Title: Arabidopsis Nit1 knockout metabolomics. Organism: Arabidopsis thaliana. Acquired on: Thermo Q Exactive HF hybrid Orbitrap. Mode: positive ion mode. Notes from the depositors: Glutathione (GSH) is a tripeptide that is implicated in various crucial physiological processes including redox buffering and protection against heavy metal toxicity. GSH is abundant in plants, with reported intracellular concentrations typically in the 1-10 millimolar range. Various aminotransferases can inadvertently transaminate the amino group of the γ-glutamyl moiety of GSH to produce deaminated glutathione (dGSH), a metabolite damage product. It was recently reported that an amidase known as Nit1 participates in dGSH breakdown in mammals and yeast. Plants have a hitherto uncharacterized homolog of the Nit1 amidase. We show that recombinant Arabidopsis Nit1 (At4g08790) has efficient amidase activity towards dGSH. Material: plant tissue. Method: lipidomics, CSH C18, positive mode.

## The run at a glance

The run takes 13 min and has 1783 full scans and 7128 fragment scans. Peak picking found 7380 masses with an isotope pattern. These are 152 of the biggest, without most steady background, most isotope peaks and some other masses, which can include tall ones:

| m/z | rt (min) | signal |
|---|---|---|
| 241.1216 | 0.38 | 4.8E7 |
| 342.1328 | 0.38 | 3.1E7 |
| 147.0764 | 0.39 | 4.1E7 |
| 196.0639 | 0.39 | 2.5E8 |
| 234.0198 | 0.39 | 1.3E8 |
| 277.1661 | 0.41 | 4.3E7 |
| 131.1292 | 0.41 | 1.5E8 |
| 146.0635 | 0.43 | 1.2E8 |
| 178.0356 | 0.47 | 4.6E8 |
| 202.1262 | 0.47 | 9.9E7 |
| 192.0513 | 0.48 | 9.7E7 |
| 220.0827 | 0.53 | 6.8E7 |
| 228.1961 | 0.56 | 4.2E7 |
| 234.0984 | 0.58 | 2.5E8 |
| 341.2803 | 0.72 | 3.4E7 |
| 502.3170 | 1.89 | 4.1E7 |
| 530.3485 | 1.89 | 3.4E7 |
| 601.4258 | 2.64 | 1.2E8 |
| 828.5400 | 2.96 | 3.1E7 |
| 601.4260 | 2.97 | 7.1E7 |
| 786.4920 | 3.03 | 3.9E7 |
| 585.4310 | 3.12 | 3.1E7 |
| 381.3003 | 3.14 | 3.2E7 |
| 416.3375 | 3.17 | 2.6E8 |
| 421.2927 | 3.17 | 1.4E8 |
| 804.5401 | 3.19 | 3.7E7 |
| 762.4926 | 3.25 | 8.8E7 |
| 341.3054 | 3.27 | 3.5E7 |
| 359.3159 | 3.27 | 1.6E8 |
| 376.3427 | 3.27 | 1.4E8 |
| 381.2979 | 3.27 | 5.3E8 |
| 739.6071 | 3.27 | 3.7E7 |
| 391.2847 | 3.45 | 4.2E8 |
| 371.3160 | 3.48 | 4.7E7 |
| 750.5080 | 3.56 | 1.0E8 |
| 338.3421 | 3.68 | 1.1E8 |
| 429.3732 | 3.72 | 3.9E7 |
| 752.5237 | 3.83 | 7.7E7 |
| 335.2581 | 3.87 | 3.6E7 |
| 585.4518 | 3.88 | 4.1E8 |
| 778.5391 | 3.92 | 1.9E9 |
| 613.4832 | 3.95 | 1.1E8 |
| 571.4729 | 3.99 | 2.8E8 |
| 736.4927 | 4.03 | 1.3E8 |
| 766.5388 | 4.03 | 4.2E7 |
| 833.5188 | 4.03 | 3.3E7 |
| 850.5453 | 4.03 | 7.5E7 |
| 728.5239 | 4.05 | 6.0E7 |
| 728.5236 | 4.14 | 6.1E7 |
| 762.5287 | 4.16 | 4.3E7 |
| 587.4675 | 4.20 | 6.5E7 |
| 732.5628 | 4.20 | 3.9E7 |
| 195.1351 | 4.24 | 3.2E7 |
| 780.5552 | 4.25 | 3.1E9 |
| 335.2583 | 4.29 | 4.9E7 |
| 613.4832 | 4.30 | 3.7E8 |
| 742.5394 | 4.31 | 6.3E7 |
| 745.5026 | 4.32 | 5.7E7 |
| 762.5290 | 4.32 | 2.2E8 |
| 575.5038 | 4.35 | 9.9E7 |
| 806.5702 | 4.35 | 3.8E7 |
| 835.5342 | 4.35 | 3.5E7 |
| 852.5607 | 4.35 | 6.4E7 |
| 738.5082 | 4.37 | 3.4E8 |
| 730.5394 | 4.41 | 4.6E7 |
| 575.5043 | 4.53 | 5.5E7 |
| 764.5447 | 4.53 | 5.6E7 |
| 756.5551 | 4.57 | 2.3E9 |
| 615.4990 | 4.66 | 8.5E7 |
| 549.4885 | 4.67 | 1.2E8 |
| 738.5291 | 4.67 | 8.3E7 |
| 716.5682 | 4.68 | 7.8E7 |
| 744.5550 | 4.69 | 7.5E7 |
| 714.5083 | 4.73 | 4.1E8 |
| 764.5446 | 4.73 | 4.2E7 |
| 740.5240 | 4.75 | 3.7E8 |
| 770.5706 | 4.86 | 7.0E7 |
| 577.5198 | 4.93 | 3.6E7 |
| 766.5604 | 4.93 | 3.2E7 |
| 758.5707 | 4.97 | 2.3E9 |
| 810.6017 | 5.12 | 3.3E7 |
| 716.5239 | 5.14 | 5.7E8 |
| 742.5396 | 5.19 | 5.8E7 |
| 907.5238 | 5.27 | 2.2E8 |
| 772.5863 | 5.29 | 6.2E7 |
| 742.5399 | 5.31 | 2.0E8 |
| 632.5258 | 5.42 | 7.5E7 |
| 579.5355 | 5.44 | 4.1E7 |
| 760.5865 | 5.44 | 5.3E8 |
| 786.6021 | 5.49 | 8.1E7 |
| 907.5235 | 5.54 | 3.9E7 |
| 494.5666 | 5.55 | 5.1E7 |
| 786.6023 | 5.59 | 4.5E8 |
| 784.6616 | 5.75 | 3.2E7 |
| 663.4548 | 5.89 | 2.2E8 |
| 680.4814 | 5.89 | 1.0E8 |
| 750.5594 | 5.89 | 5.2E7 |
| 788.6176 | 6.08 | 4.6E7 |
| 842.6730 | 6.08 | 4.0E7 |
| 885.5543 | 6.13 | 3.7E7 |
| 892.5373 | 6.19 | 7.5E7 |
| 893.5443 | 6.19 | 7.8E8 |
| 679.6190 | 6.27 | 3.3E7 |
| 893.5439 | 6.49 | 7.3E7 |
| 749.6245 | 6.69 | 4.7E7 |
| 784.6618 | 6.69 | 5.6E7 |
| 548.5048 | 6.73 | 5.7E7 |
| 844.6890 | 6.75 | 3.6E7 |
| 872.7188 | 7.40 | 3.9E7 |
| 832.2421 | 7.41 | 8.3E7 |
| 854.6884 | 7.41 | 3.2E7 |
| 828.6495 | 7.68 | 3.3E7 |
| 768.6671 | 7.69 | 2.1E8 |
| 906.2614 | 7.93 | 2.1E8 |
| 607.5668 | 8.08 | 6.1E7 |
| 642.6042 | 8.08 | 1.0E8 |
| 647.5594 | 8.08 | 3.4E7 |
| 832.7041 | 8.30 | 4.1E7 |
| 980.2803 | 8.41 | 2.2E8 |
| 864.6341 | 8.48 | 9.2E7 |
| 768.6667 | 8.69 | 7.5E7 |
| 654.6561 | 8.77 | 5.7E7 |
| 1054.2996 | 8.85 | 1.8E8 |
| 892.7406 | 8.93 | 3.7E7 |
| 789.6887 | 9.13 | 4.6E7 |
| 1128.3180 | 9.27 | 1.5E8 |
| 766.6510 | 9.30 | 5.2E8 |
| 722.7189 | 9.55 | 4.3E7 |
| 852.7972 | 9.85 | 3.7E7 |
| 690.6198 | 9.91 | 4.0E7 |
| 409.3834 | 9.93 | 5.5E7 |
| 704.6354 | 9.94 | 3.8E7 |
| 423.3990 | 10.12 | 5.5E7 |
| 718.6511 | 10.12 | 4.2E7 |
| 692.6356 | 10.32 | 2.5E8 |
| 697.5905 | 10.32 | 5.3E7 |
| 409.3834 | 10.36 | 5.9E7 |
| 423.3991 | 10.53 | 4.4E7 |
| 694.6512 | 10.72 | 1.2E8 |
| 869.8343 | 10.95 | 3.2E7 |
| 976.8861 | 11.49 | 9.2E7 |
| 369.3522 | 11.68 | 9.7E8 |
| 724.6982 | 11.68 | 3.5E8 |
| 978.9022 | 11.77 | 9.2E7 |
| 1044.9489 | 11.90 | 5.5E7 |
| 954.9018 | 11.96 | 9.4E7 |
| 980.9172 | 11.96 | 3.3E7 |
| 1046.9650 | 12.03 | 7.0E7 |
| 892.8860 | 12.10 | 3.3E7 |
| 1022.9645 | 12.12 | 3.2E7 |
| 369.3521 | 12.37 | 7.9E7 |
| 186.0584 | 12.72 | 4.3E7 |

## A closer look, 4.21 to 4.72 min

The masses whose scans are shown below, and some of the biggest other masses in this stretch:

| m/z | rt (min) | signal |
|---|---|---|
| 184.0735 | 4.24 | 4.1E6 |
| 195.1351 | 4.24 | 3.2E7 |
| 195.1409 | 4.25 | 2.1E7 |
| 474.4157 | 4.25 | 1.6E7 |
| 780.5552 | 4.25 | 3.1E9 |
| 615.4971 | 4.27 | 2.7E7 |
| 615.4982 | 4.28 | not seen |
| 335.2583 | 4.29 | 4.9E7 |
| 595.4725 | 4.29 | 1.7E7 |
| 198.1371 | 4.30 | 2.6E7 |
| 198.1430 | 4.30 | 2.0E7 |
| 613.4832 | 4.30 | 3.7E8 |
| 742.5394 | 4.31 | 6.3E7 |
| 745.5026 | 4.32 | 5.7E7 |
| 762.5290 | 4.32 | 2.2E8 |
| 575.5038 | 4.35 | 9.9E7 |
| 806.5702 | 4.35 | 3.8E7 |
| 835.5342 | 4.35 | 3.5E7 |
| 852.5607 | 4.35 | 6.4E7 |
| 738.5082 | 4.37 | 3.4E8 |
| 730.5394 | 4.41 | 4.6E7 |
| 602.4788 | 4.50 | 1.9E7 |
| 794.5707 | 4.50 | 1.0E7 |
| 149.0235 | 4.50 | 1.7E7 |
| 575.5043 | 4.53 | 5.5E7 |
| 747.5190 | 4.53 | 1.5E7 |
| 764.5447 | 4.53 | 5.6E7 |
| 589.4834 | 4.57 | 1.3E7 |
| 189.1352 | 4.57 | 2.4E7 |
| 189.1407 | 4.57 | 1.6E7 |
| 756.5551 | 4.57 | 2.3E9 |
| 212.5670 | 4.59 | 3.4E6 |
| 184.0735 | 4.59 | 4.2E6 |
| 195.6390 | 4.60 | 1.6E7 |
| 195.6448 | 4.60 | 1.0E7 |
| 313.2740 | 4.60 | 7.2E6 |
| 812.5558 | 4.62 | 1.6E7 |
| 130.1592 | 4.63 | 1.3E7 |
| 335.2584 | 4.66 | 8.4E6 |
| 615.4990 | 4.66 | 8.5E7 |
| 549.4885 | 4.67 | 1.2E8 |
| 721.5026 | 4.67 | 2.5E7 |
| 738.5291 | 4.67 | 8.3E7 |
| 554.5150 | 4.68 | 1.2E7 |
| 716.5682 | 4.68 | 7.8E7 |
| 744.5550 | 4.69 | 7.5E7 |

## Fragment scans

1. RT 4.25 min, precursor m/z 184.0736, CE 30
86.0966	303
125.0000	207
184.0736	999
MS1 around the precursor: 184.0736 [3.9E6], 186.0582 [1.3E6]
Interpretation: Ion formula C5H15NO4P+; adduct and structure open. Possibly formed in the source.
Peak formulas, by exact mass:
  184.0736 precursor
  125.0000 C2H6O4P+ (C3H9N lost)
  86.0966 C5H12N+ (H3PO4 lost)

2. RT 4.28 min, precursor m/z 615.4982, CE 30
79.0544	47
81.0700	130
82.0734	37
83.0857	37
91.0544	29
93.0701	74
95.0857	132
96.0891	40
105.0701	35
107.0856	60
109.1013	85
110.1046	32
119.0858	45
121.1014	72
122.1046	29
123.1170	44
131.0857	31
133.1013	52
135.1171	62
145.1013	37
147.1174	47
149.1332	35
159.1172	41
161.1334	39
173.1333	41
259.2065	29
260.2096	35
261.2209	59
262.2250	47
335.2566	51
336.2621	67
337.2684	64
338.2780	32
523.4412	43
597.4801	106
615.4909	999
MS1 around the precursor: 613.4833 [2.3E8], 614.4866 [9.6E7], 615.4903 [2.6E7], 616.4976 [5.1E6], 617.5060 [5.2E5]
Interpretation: Low-mass fragments fit 159.1172 C12H15+, 147.1174 C11H15+, 145.1013 C11H13+, 133.1013 C10H13+, 131.0857 C10H11+, 119.0858 C9H11+, 109.1013 C8H13+, 107.0856 C8H11+, 105.0701 C8H9+, 95.0857 C7H11+, 93.0701 C7H9+, 91.0544 C7H7+, 83.0857 C6H11+, 81.0700 C6H9+, 79.0544 C6H7+. Often a marker: 91.0544 (benzyl or tropylium); isomers are possible. Formula: undetermined. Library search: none.

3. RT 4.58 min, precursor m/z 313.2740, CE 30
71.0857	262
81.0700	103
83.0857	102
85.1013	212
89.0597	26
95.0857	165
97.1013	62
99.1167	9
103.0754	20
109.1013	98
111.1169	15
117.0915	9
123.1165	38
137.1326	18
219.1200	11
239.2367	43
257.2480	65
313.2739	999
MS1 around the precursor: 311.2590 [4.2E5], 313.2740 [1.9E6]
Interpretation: Ion formula C19H37O3+; adduct and structure open.
Peak formulas, by exact mass:
  313.2739 precursor
  257.2480 C16H33O2+ (C3H4O lost)
  239.2367 C16H31O+ (C3H6O2 lost)
  137.1326 C10H17+ (C9H20O3 lost)
  111.1169 C8H15+
  109.1013 C8H13+
  103.0754 C5H11O2+
  97.1013 C7H13+
  95.0857 C7H11+
  85.1013 C6H13+
  83.0857 C6H11+
  81.0700 C6H9+
  71.0857 C5H11+

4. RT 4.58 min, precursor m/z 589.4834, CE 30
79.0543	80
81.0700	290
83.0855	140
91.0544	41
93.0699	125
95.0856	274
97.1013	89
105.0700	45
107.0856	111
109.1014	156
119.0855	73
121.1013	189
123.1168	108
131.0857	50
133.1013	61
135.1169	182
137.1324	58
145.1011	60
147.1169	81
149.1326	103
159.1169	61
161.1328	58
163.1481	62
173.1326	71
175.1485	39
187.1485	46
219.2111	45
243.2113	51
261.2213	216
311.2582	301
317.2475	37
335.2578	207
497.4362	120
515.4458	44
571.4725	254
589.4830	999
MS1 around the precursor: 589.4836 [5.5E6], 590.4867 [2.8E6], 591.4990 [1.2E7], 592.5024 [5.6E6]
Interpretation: Ion formula C37H65O5+; adduct and structure open.
Peak formulas, by exact mass:
  589.4830 precursor
  571.4725 C37H63O4+ (H2O lost)
  515.4458 C34H59O3+ (C3H6O2 lost)
  497.4362 C34H57O2+ (C3H8O3 lost)
  335.2578 C21H35O3+
  317.2475 C21H33O2+
  311.2582 C19H35O3+
  261.2213 C18H29O+
  243.2113 C18H27+
  219.2111 C16H27+
  187.1485 C14H19+
  175.1485 C13H19+
  173.1326 C13H17+
  163.1481 C12H19+
  161.1328 C12H17+
  159.1169 C12H15+
  149.1326 C11H17+
  147.1169 C11H15+
  145.1011 C11H13+
  137.1324 C10H17+
  133.1013 C10H13+
  131.0857 C10H11+
  119.0855 C9H11+
  109.1014 C8H13+
  107.0856 C8H11+
  105.0700 C8H9+
  97.1013 C7H13+
  95.0856 C7H11+
  93.0699 C7H9+
  91.0544 C7H7+
  83.0855 C6H11+
  81.0700 C6H9+
  79.0543 C6H7+

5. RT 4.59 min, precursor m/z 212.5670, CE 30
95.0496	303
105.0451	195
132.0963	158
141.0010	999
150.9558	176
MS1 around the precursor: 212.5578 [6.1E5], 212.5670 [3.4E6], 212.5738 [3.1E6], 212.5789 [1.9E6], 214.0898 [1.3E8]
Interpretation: Formula: undetermined. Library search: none. The spectrum may be mixed.

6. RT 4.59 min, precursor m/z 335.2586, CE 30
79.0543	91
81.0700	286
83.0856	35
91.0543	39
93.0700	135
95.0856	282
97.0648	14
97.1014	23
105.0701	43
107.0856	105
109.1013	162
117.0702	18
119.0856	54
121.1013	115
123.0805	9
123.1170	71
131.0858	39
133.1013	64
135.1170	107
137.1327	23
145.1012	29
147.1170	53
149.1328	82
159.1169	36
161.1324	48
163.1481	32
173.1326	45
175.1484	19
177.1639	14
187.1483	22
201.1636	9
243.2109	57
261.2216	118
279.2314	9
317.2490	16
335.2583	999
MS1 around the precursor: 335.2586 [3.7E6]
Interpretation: Ion formula C21H35O3+; adduct and structure open. Possibly formed in the source.
Peak formulas, by exact mass:
  335.2583 precursor
  261.2216 C18H29O+ (C3H6O2 lost)
  243.2109 C18H27+ (C3H8O3 lost)
  187.1483 C14H19+ (C7H16O3 lost)
  177.1639 C13H21+ (C8H14O3 lost)
  175.1484 C13H19+ (C8H16O3 lost)
  173.1326 C13H17+ (C8H18O3 lost)
  163.1481 C12H19+ (C9H16O3 lost)
  161.1324 C12H17+ (C9H18O3 lost)
  159.1169 C12H15+ (C9H20O3 lost)
  149.1328 C11H17+ (C10H18O3 lost)
  147.1170 C11H15+ (C10H20O3 lost)
  145.1012 C11H13+ (C10H22O3 lost)
  137.1327 C10H17+ (C11H18O3 lost)
  133.1013 C10H13+
  131.0858 C10H11+
  119.0856 C9H11+
  117.0702 C9H9+
  109.1013 C8H13+
  107.0856 C8H11+
  105.0701 C8H9+
  97.1014 C7H13+
  97.0648 C6H9O+
  95.0856 C7H11+
  93.0700 C7H9+
  91.0543 C7H7+
  83.0856 C6H11+
  81.0700 C6H9+
  79.0543 C6H7+

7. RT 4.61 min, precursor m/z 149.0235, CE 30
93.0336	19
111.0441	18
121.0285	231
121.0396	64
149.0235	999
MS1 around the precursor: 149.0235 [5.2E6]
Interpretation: Ion formula C8H5O3+; adduct and structure open.
Peak formulas, by exact mass:
  149.0235 precursor
  121.0285 C7H5O2+ (CO lost)
  93.0336 C6H5O+ (C2O2 lost)

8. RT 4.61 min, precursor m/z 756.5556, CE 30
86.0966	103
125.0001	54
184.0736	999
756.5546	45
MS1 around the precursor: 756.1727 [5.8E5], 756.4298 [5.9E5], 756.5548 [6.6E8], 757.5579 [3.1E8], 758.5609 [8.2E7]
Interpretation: C42H79NO8P+; most likely C42H78NO8P as [M+H]+. No structure assigned.
Peak formulas, by exact mass:
  756.5546 precursor
  184.0736 C5H15NO4P+
  125.0001 C2H6O4P+
  86.0966 C5H12N+

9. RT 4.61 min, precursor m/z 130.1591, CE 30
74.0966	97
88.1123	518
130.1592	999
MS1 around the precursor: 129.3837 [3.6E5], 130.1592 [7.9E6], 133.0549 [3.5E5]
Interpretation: Ion formula C8H20N+; adduct and structure open.
Peak formulas, by exact mass:
  130.1592 precursor
  88.1123 C5H14N+ (C3H6 lost)
  74.0966 C4H12N+ (C4H8 lost)

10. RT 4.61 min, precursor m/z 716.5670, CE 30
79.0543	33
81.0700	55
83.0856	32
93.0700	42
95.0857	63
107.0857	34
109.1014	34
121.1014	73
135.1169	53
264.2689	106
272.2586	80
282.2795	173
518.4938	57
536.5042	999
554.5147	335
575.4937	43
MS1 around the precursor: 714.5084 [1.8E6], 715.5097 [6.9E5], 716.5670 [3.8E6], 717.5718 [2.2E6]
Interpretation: Ion formula C40H78NO9+; adduct and structure open.
Peak formulas, by exact mass:
  554.5147 C34H68NO4+ (C6H10O5 lost)
  536.5042 C34H66NO3+ (C6H12O6 lost)
  518.4938 C34H64NO2+ (C6H14O7 lost)
  282.2795 C18H36NO+
  272.2586 C16H34NO2+
  264.2689 C18H34N+
  95.0857 C7H11+
  93.0700 C7H9+
  81.0700 C6H9+

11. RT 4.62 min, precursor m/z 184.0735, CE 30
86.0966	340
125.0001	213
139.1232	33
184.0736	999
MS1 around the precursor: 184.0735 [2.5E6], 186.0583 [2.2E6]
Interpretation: Comes out with scan 8, whose fragments include this mass, so it may be a piece formed before the scan. From this scan alone: Ion formula C5H15NO4P+; adduct and structure open.
Peak formulas, by exact mass:
  184.0736 precursor
  125.0001 C2H6O4P+ (C3H9N lost)
  86.0966 C5H12N+ (H3PO4 lost)

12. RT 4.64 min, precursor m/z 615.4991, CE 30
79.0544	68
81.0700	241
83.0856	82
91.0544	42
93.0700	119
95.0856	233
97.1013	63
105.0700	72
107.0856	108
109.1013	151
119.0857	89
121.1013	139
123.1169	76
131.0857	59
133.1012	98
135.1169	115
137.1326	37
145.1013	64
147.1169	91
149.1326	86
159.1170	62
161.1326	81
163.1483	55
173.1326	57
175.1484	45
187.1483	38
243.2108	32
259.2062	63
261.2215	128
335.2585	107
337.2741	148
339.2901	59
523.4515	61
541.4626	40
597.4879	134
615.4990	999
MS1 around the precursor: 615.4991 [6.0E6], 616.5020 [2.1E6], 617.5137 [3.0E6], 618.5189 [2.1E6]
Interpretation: Ion formula C39H67O5+; adduct and structure open.
Peak formulas, by exact mass:
  615.4990 precursor
  597.4879 C39H65O4+ (H2O lost)
  541.4626 C36H61O3+ (C3H6O2 lost)
  523.4515 C36H59O2+ (C3H8O3 lost)
  339.2901 C21H39O3+
  337.2741 C21H37O3+
  335.2585 C21H35O3+
  261.2215 C18H29O+
  259.2062 C18H27O+
  243.2108 C18H27+
  187.1483 C14H19+
  175.1484 C13H19+
  173.1326 C13H17+
  163.1483 C12H19+
  161.1326 C12H17+
  159.1170 C12H15+
  149.1326 C11H17+
  147.1169 C11H15+
  145.1013 C11H13+
  137.1326 C10H17+
  133.1012 C10H13+
  131.0857 C10H11+
  119.0857 C9H11+
  109.1013 C8H13+
  107.0856 C8H11+
  105.0700 C8H9+
  97.1013 C7H13+
  95.0856 C7H11+
  93.0700 C7H9+
  91.0544 C7H7+
  83.0856 C6H11+
  81.0700 C6H9+
  79.0544 C6H7+

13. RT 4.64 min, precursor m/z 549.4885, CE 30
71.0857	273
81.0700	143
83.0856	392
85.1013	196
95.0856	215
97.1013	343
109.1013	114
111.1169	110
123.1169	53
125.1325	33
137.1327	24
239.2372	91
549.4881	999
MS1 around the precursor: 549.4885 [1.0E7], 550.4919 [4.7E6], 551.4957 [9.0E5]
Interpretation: Ion formula C35H65O4+; adduct and structure open.
Peak formulas, by exact mass:
  549.4881 precursor
  239.2372 C16H31O+
  137.1327 C10H17+
  125.1325 C9H17+
  111.1169 C8H15+
  109.1013 C8H13+
  97.1013 C7H13+
  95.0856 C7H11+
  85.1013 C6H13+
  83.0856 C6H11+
  81.0700 C6H9+
  71.0857 C5H11+

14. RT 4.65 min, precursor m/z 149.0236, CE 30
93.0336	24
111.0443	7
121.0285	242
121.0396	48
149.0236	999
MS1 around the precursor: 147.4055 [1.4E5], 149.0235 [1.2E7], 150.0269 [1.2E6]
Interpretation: Ion formula C8H5O3+; adduct and structure open. Possibly formed in the source.
Peak formulas, by exact mass:
  149.0236 precursor
  121.0285 C7H5O2+ (CO lost)
  93.0336 C6H5O+ (C2O2 lost)

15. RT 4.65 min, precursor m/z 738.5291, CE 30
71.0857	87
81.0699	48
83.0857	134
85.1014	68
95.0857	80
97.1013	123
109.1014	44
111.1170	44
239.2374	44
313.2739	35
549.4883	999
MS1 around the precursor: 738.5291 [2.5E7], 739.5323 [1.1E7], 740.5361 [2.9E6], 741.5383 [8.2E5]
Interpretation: Fragments are those of a phosphatidylglycerol (or its isomer BMP). Mass fits PG 32:1, C38H73O10P, as [M+NH4]+.
Peak formulas, by exact mass:
  549.4883 C35H65O4+
  239.2374 C16H31O+
  111.1170 C8H15+
  109.1014 C8H13+
  97.1013 C7H13+
  95.0857 C7H11+
  85.1014 C6H13+
  83.0857 C6H11+
  81.0699 C6H9+
  71.0857 C5H11+

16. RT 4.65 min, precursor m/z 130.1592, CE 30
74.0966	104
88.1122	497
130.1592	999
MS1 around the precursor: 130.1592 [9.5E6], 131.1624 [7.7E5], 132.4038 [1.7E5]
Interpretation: Ion formula C8H20N+; adduct and structure open.
Peak formulas, by exact mass:
  130.1592 precursor
  88.1122 C5H14N+ (C3H6 lost)
  74.0966 C4H12N+ (C4H8 lost)

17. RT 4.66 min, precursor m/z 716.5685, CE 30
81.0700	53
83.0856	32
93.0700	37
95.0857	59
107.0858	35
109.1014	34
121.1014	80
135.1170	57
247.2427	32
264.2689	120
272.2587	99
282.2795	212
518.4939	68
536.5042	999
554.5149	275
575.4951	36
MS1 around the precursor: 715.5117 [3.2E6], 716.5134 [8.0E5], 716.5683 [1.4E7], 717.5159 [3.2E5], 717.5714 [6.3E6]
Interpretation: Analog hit: HexCer 34:0;O4 | [M+H]+ | delta -18.0106 | -H2O. 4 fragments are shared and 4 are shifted. That gives C40H78NO9+. The formula is firmer than the structure.
Peak formulas, by exact mass:
  536.5042 C34H66NO3+ (C6H12O6 lost)
  518.4939 C34H64NO2+ (C6H14O7 lost)
  282.2795 C18H36NO+
  272.2587 C16H34NO2+
  264.2689 C18H34N+
  247.2427 C18H31+

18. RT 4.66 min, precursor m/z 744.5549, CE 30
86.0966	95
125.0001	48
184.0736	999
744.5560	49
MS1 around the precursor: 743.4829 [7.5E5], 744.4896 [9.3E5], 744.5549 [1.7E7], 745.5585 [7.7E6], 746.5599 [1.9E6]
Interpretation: C41H79NO8P+; most likely C41H78NO8P as [M+H]+. No structure assigned.
Peak formulas, by exact mass:
  744.5560 precursor
  184.0736 C5H15NO4P+
  125.0001 C2H6O4P+
  86.0966 C5H12N+

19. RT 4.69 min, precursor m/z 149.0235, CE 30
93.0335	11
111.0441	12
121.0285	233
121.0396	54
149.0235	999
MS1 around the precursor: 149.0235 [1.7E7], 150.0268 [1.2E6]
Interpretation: Ion formula C8H5O3+; adduct and structure open.
Peak formulas, by exact mass:
  149.0235 precursor
  121.0285 C7H5O2+ (CO lost)
  93.0335 C6H5O+ (C2O2 lost)

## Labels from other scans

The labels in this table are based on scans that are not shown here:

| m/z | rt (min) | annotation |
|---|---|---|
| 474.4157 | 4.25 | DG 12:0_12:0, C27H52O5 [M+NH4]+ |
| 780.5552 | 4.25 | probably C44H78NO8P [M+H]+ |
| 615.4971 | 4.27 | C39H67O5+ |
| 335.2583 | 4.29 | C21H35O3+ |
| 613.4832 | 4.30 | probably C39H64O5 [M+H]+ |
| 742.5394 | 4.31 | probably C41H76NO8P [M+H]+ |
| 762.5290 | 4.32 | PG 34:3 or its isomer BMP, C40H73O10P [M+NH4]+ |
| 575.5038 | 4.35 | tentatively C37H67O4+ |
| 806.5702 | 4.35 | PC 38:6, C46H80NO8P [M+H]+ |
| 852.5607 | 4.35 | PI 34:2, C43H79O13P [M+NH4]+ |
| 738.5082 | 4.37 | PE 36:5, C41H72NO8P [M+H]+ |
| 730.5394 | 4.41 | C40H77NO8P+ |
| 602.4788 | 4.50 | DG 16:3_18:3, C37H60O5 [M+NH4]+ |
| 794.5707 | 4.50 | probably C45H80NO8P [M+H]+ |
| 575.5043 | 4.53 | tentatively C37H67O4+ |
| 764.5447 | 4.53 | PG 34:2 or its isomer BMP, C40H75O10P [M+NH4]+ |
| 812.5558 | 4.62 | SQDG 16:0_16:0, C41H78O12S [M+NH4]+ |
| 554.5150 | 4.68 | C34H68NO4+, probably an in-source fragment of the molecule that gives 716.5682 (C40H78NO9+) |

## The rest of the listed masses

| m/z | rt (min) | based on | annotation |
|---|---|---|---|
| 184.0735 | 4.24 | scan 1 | C5H15NO4P+ |
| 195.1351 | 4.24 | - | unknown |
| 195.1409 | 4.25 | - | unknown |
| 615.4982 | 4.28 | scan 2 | unknown |
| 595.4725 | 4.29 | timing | probably [M+H-H2O]+ of the molecule that gives 613.4832 (C39H64O5) |
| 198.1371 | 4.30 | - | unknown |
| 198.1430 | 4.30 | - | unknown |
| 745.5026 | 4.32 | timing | probably [M+H]+ of the molecule that gives 762.5290 (PG 34:3 or its isomer BMP) |
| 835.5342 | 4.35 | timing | probably [M+H]+ of the molecule that gives 852.5607 (PI 34:2) |
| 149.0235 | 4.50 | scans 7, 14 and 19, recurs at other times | C8H5O3+ (perhaps background, or a peak's tail) |
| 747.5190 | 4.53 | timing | probably [M+H]+ of the molecule that gives 764.5447 (PG 34:2 or its isomer BMP) |
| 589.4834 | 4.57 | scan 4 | C37H65O5+ |
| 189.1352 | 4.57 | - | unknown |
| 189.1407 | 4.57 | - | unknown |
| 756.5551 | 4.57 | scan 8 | probably C42H78NO8P [M+H]+ |
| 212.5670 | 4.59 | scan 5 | unknown |
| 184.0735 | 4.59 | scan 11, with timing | C5H15NO4P+, probably an in-source fragment of the molecule that gives 756.5551 (C42H78NO8P) |
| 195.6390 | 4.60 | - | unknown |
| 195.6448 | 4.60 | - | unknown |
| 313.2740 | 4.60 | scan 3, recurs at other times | C19H37O3+ (perhaps background, or a peak's tail) |
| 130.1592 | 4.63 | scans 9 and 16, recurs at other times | C8H20N+ (perhaps background, or a peak's tail) |
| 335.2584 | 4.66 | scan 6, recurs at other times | C21H35O3+ (perhaps background, or a peak's tail) |
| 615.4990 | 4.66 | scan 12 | C39H67O5+ |
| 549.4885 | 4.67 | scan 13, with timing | C35H65O4+, probably an in-source fragment of the molecule that gives 738.5291 (PG 32:1 or its isomer BMP) |
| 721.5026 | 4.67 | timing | probably [M+H]+ of the molecule that gives 738.5291 (PG 32:1 or its isomer BMP) |
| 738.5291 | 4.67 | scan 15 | PG 32:1 or its isomer BMP, C38H73O10P [M+NH4]+ |
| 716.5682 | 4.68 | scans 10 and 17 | C40H78NO9+ |
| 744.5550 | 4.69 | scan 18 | probably C41H78NO8P [M+H]+ |

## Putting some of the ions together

- At 4.30 min, 2 masses probably come from one molecule, C39H64O5: 613.4832 [M+H]+ and 595.4725 [M+H-H2O]+.
- At 4.32 min, 2 masses probably come from one molecule, PG 34:3 or its isomer BMP (C40H73O10P): 762.5290 [M+NH4]+ and 745.5026 [M+H]+.
- At 4.35 min, 2 masses probably come from one molecule, PI 34:2 (C43H79O13P): 852.5607 [M+NH4]+ and 835.5342 [M+H]+.
- At 4.53 min, 2 masses probably come from one molecule, PG 34:2 or its isomer BMP (C40H75O10P): 764.5447 [M+NH4]+ and 747.5190 [M+H]+.
- At 4.57 min, 2 masses probably come from one molecule, C42H78NO8P: 756.5551 [M+H]+ and 184.0735 fragment.
- At 4.67 min, 3 masses probably come from one molecule, PG 32:1 or its isomer BMP (C38H73O10P): 738.5291 [M+NH4]+, 721.5026 [M+H]+ and 549.4885 fragment.